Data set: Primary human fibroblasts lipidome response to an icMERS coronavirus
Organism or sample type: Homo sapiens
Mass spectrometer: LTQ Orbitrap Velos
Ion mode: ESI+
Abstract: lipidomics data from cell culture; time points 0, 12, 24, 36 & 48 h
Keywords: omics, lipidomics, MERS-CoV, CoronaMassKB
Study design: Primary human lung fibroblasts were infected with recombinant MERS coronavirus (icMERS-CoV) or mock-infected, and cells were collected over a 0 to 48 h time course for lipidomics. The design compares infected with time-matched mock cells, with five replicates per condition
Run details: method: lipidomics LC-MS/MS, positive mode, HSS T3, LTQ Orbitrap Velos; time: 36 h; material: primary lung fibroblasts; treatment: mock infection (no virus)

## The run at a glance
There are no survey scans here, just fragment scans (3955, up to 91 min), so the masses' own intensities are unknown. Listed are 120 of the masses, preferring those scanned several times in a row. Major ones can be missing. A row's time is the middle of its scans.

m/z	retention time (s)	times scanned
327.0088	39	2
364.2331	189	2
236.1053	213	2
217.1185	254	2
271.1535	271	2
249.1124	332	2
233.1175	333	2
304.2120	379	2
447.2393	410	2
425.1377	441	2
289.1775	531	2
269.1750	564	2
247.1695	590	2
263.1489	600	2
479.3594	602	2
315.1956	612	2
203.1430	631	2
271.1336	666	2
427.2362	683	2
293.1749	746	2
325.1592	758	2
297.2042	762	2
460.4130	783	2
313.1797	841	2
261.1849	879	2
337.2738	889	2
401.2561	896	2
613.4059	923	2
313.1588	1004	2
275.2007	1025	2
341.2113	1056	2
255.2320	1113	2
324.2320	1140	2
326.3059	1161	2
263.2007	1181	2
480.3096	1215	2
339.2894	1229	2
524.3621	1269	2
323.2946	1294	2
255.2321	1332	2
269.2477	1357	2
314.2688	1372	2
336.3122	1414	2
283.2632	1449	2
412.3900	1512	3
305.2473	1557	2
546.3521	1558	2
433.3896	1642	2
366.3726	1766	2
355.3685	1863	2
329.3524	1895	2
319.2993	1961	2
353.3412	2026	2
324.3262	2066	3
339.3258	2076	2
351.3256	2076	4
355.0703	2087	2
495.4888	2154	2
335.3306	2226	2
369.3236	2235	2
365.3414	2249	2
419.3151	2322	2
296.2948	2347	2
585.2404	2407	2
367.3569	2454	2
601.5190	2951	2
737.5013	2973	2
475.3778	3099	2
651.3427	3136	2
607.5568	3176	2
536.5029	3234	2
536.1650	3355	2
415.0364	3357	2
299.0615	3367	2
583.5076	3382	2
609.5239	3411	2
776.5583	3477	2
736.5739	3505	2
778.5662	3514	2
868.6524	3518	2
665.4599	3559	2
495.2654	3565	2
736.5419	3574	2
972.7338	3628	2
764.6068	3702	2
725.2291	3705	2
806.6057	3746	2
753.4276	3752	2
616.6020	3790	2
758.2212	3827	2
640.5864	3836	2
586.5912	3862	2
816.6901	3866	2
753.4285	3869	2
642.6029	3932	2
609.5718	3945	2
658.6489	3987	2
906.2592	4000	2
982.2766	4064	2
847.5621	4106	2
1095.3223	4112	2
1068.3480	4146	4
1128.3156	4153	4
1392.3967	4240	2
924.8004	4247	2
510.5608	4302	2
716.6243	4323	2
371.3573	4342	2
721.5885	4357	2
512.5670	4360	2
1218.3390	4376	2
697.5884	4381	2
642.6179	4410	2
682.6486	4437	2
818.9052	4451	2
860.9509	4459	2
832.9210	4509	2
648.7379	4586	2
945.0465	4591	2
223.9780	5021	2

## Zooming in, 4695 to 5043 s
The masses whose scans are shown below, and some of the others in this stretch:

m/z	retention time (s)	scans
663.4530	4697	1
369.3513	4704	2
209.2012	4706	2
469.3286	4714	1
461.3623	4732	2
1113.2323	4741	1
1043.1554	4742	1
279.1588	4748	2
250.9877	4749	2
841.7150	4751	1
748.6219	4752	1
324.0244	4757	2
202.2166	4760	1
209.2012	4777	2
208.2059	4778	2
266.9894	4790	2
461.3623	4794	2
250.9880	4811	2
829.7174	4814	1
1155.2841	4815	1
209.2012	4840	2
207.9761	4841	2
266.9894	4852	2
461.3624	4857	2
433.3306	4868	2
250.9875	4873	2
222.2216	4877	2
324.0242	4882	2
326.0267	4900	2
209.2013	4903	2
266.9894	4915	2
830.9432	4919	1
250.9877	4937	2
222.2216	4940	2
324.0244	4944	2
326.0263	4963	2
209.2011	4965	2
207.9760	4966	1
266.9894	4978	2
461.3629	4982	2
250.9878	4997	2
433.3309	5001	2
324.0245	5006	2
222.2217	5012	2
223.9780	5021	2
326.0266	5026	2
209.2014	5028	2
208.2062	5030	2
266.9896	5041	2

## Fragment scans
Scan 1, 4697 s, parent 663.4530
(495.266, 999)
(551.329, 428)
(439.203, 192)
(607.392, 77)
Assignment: [M+H]+, C42H63O4P, CC(C)(C)c1ccc(OP(=O)(Oc2ccc(C(C)(C)C)cc2C(C)(C)C)Oc2ccc(C(C)(C)C)cc2C(C)(C)C)c(C(C)(C)C)c1, Tris(2,4-di-tert-butylphenyl)phosphate [level 2]. Compound class: Organic phosphoric acids and derivatives.
Peak formulas, by exact mass: 439.203 C26H32O4P+ | 495.266 C30H40O4P+ | 551.329 C34H48O4P+ | 607.392 C38H56O4P+

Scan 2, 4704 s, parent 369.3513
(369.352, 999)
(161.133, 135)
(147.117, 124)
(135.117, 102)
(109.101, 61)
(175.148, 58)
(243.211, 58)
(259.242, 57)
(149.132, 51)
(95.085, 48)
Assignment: The ion is C27H45+. (p = 1.00). Class: Steroids and steroid derivatives.
Peak formulas, by exact mass: 95.085 C7H11+ | 109.101 C8H13+ | 135.117 C10H15+ | 147.117 C11H15+ | 149.132 C11H17+ | 161.133 C12H17+ | 175.148 C13H19+ | 243.211 C18H27+ | 259.242 C19H31+ | 369.352 C27H45+ precursor

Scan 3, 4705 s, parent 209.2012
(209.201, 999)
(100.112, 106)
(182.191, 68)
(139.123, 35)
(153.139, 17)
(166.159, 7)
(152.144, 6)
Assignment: C13H25N2+; most likely C13H24N2 as [M+H]+. No structure assigned. (p = 0.82).
Peak formulas, by exact mass: 100.112 C6H14N+ | 139.123 C8H15N2+ | 152.144 C10H18N+ | 153.139 C9H17N2+ | 166.159 C11H20N+ | 182.191 C12H24N+ | 209.201 C13H25N2+ precursor

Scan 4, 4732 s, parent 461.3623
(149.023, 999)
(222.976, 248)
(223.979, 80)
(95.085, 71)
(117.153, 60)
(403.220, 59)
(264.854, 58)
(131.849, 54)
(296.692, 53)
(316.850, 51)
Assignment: C29H49O4+; most likely C29H48O4 as [M+H]+. No structure assigned. (p = 0.83). Class: Benzene and substituted derivatives.
Peak formulas, by exact mass: 95.085 C7H11+ | 149.023 C8H5O3+
Candidates for C29H48O4 [M+H]+, with the chance of each: 1-O-decyl 2-O-undecyl benzene-1,2-dicarboxylate, CCCCCCCCCCCOC(=O)c1ccccc1C(=O)OCCCCCCCCCC 0.15 | 2-henicosoxycarbonylbenzoic acid, CCCCCCCCCCCCCCCCCCCCCOC(=O)c1ccccc1C(=O)O 0.05 | 1-O-octyl 2-O-tridecyl benzene-1,2-dicarboxylate, CCCCCCCCCCCCCOC(=O)c1ccccc1C(=O)OCCCCCCCC 0.04 | not listed 0.76

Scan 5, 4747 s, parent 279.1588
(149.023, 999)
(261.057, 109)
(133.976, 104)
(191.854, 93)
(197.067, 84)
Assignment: C16H23O4+; most likely C16H22O4 as [M+H]+. No structure assigned. (p = 0.79). Class: Benzene and substituted derivatives.
Peak formulas, by exact mass: 149.023 C8H5O3+

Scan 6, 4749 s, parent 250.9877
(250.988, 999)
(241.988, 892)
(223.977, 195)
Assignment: Likely inorganic or metal-containing ion. (p = 0.80)

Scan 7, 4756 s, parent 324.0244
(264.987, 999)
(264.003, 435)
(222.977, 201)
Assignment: Formula candidates: C11H12NNaO7P+, score 0.32. Losses from the precursor: C2H4O2 to 264.003.

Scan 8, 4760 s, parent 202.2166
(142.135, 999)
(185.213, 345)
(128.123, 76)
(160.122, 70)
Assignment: The ion is C12H28NO+. (p = 0.91)

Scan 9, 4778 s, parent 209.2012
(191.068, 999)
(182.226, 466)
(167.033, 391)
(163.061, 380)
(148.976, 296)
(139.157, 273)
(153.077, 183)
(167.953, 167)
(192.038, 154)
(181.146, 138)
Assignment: The ion is C13H25N2+. A better scan would help confirm this. Some main peaks are unassigned, so the spectrum may be mixed.

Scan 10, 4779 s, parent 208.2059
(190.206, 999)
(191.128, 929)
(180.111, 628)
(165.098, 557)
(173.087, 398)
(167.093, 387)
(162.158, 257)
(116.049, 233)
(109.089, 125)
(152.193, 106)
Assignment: Ion formula probably C14H26N+. Some main peaks are unassigned, so the spectrum may be mixed.

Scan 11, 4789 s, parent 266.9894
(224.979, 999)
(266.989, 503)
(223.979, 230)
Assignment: Likely inorganic or metal-containing ion. (p = 0.80)

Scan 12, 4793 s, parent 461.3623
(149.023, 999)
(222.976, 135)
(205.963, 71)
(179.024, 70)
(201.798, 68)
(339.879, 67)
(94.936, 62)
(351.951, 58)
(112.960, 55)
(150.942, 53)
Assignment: C29H49O4+; most likely C29H48O4 as [M+H]+. No structure assigned. (p = 0.84). Class: Benzene and substituted derivatives.
Peak formulas, by exact mass: 149.023 C8H5O3+
Candidates for C29H48O4 [M+H]+, with the chance of each: 1-O-decyl 2-O-undecyl benzene-1,2-dicarboxylate, CCCCCCCCCCCOC(=O)c1ccccc1C(=O)OCCCCCCCCCC 0.15 | 2-henicosoxycarbonylbenzoic acid, CCCCCCCCCCCCCCCCCCCCCOC(=O)c1ccccc1C(=O)O 0.05 | 1-O-octyl 2-O-tridecyl benzene-1,2-dicarboxylate, CCCCCCCCCCCCCOC(=O)c1ccccc1C(=O)OCCCCCCCC 0.04 | not listed 0.76

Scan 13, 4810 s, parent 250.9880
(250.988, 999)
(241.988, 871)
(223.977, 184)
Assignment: Likely inorganic or metal-containing ion. (p = 0.80)

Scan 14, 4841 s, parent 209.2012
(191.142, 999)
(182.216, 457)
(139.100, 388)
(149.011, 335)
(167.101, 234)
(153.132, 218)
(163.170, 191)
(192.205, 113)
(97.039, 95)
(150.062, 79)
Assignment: The ion is C13H25N2+. A better scan would help confirm this. Some main peaks are unassigned, so the spectrum may be mixed.

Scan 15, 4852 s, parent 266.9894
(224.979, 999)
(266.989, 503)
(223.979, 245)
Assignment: Likely inorganic or metal-containing ion. (p = 0.80)

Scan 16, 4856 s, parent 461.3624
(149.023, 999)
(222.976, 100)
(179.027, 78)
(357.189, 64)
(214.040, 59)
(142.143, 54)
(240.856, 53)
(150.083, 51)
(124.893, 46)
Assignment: C29H49O4+; most likely C29H48O4 as [M+H]+. No structure assigned. (p = 0.84). Class: Benzene and substituted derivatives.
Peak formulas, by exact mass: 149.023 C8H5O3+
Candidates for C29H48O4 [M+H]+, with the chance of each: 1-O-decyl 2-O-undecyl benzene-1,2-dicarboxylate, CCCCCCCCCCCOC(=O)c1ccccc1C(=O)OCCCCCCCCCC 0.15 | 2-henicosoxycarbonylbenzoic acid, CCCCCCCCCCCCCCCCCCCCCOC(=O)c1ccccc1C(=O)O 0.05 | 1-O-octyl 2-O-tridecyl benzene-1,2-dicarboxylate, CCCCCCCCCCCCCOC(=O)c1ccccc1C(=O)OCCCCCCCC 0.04 | not listed 0.76

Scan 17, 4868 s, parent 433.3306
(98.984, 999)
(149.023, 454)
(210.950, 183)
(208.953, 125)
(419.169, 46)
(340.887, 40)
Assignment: Ion formula probably C27H45O4+. Some main peaks are unassigned, so the spectrum may be mixed.

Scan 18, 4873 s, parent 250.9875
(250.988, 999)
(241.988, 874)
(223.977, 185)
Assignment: Likely inorganic or metal-containing ion. (p = 0.80)

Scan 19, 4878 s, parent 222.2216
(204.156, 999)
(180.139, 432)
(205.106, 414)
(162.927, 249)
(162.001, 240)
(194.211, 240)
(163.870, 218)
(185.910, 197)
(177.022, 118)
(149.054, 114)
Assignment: Ion formula probably C15H28N+. This ion alone may not settle the call. Some main peaks are unassigned, so the spectrum may be mixed.

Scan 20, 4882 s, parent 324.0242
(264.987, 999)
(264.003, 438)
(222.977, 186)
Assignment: Formula candidates: C11H12NNaO7P+, score 0.49; C6H16NO10P2+, score 0.17. Losses from the precursor: C2H4O2 to 264.003.

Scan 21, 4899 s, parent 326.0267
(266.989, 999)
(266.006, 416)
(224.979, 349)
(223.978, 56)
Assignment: Formula candidates: C14H7F3NO5+, score 0.33. Losses from the precursor: C2H4O2 to 266.006.

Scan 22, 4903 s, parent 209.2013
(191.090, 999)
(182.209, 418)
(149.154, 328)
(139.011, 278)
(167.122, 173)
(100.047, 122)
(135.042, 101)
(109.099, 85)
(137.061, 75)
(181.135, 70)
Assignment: The ion is C13H25N2+. A better scan would help confirm this. Some main peaks are unassigned, so the spectrum may be mixed.

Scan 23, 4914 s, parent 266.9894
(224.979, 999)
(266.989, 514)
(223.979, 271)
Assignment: Likely inorganic or metal-containing ion. (p = 0.80)

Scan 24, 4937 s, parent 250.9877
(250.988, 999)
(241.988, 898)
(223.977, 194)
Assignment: Likely inorganic or metal-containing ion. A better scan would help confirm this. (p = 0.78)

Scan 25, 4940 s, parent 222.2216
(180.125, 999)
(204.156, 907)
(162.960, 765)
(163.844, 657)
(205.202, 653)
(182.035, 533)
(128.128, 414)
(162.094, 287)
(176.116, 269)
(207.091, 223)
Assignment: Ion formula probably C15H28N+. Some main peaks are unassigned, so the spectrum may be mixed.

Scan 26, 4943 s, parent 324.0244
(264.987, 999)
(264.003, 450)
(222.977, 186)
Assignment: Formula candidates: C8H16KNO8P+, score 0.71. If right, neutral C8H16NO8P, [M+K]+. Assuming C8H16KNO8P+: assigned product ions: 264.987 C6H11KO7P+, 264.003 C6H12KNO6P+, 222.977 C4H9KO6P+. Losses from the precursor: C2H4O2 to 264.003.

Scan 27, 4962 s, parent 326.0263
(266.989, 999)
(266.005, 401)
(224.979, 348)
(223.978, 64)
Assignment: Formula candidates: C14H7F3NO5+, score 0.15. Losses from the precursor: C2H4O2 to 266.005.

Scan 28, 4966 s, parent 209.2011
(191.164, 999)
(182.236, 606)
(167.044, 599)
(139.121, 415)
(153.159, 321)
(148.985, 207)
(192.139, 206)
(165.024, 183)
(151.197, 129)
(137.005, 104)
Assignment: The ion is C13H25N2+. A better scan would help confirm this. Some main peaks are unassigned, so the spectrum may be mixed.

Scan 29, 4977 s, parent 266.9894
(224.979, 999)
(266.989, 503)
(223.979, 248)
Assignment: Likely inorganic or metal-containing ion. (p = 0.80)

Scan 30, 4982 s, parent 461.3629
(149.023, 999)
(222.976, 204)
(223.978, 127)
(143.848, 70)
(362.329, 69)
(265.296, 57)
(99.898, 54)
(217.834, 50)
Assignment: C29H49O4+; most likely C29H48O4 as [M+H]+. No structure assigned. (p = 0.84). Class: Benzene and substituted derivatives.
Peak formulas, by exact mass: 149.023 C8H5O3+
Candidates for C29H48O4 [M+H]+, with the chance of each: 1-O-decyl 2-O-undecyl benzene-1,2-dicarboxylate, CCCCCCCCCCCOC(=O)c1ccccc1C(=O)OCCCCCCCCCC 0.15 | 2-henicosoxycarbonylbenzoic acid, CCCCCCCCCCCCCCCCCCCCCOC(=O)c1ccccc1C(=O)O 0.05 | 1-O-octyl 2-O-tridecyl benzene-1,2-dicarboxylate, CCCCCCCCCCCCCOC(=O)c1ccccc1C(=O)OCCCCCCCC 0.04 | not listed 0.76

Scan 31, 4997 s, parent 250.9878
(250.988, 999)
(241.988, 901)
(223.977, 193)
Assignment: Likely inorganic or metal-containing ion. (p = 0.80)

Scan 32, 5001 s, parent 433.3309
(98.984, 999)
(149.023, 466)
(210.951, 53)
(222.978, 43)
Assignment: Ion formula probably C27H45O4+. Some main peaks are unassigned, so the spectrum may be mixed.

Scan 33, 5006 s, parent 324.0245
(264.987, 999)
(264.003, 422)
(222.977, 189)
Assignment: Formula candidates: C11H12NNaO7P+, score 0.44. Losses from the precursor: C2H4O2 to 264.003.

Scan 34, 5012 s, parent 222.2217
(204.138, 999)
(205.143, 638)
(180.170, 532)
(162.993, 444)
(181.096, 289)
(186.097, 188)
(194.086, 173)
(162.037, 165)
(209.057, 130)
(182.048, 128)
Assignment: Ion formula probably C15H28N+. Some main peaks are unassigned, so the spectrum may be mixed.

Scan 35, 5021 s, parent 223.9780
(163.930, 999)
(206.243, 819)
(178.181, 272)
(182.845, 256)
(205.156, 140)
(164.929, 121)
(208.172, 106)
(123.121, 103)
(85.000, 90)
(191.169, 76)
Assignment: Likely inorganic or metal-containing ion. A better scan would help confirm this. (p = 0.78)

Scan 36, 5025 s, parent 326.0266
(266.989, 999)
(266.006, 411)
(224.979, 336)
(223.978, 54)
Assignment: Formula candidates: C14H7F3NO5+, score 0.30. Losses from the precursor: C2H4O2 to 266.006.

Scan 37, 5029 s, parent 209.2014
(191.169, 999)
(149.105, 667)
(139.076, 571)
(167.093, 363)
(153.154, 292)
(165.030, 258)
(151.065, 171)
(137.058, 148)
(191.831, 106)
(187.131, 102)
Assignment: The ion is C13H25N2+. A better scan would help confirm this. Some main peaks are unassigned, so the spectrum may be mixed.

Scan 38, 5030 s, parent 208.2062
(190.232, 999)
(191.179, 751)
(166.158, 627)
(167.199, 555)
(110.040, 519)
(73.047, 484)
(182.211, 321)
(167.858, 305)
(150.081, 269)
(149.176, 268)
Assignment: Ion formula probably C14H26N+. Some main peaks are unassigned, so the spectrum may be mixed.

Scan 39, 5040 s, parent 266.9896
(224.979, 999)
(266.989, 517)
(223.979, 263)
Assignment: Likely inorganic or metal-containing ion. (p = 0.80)

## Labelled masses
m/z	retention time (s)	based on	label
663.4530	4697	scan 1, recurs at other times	putatively Tris(2,4-di-tert-butylphenyl)phosphate, C42H63O4P [M+H]+, usually a lab contaminant (perhaps background, or a peak's tail)
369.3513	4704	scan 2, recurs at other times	C27H45+ (perhaps background, or a peak's tail)
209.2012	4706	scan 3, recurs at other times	probably C13H24N2 [M+H]+ (perhaps background, or a peak's tail)
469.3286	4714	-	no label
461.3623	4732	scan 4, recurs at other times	probably C29H48O4 [M+H]+ (perhaps background, or a peak's tail)
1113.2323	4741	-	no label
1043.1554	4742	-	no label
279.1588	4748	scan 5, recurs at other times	probably C16H22O4 [M+H]+ (perhaps background, or a peak's tail)
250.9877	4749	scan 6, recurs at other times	probably an inorganic or metal-containing ion (perhaps background, or a peak's tail)
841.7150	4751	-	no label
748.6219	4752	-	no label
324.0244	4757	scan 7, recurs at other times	no label (perhaps background, or a peak's tail)
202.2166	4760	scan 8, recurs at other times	C12H28NO+ (perhaps background, or a peak's tail)
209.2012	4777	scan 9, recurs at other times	probably C13H25N2+ (the spectrum may be mixed) (perhaps background, or a peak's tail)
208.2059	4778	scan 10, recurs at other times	tentatively C14H26N+ (the spectrum may be mixed) (perhaps background, or a peak's tail)
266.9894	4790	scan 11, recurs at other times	probably an inorganic or metal-containing ion (perhaps background, or a peak's tail)
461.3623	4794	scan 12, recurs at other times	probably C29H48O4 [M+H]+ (perhaps background, or a peak's tail)
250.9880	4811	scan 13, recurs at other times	probably an inorganic or metal-containing ion (perhaps background, or a peak's tail)
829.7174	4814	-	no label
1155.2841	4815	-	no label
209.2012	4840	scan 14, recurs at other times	probably C13H25N2+ (the spectrum may be mixed) (perhaps background, or a peak's tail)
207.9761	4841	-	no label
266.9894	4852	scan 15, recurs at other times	probably an inorganic or metal-containing ion (perhaps background, or a peak's tail)
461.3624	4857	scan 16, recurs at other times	probably C29H48O4 [M+H]+ (perhaps background, or a peak's tail)
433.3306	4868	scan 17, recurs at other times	tentatively C27H45O4+ (the spectrum may be mixed) (perhaps background, or a peak's tail)
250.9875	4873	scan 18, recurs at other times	probably an inorganic or metal-containing ion (perhaps background, or a peak's tail)
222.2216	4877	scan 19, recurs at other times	tentatively C15H28N+ (the spectrum may be mixed) (perhaps background, or a peak's tail)
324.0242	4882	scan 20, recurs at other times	no label (perhaps background, or a peak's tail)
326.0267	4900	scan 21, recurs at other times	no label (perhaps background, or a peak's tail)
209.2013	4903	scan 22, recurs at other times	probably C13H25N2+ (the spectrum may be mixed) (perhaps background, or a peak's tail)
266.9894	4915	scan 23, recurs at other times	probably an inorganic or metal-containing ion (perhaps background, or a peak's tail)
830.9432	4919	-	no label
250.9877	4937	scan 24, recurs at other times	probably an inorganic or metal-containing ion (perhaps background, or a peak's tail)
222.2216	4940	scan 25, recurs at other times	tentatively C15H28N+ (the spectrum may be mixed) (perhaps background, or a peak's tail)
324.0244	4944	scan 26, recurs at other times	no label (perhaps background, or a peak's tail)
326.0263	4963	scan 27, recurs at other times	no label (perhaps background, or a peak's tail)
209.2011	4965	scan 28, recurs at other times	probably C13H25N2+ (the spectrum may be mixed) (perhaps background, or a peak's tail)
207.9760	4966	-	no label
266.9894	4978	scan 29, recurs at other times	probably an inorganic or metal-containing ion (perhaps background, or a peak's tail)
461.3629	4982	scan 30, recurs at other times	probably C29H48O4 [M+H]+ (perhaps background, or a peak's tail)
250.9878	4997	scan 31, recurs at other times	probably an inorganic or metal-containing ion (perhaps background, or a peak's tail)
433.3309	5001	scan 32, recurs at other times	tentatively C27H45O4+ (the spectrum may be mixed) (perhaps background, or a peak's tail)
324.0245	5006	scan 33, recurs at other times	no label (perhaps background, or a peak's tail)
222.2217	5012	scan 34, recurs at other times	tentatively C15H28N+ (the spectrum may be mixed) (perhaps background, or a peak's tail)
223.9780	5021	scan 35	probably an inorganic or metal-containing ion
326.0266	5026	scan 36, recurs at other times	no label (perhaps background, or a peak's tail)
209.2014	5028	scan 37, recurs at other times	probably C13H25N2+ (the spectrum may be mixed) (perhaps background, or a peak's tail)
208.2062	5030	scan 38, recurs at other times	tentatively C14H26N+ (the spectrum may be mixed) (perhaps background, or a peak's tail)
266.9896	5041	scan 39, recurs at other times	probably an inorganic or metal-containing ion (perhaps background, or a peak's tail)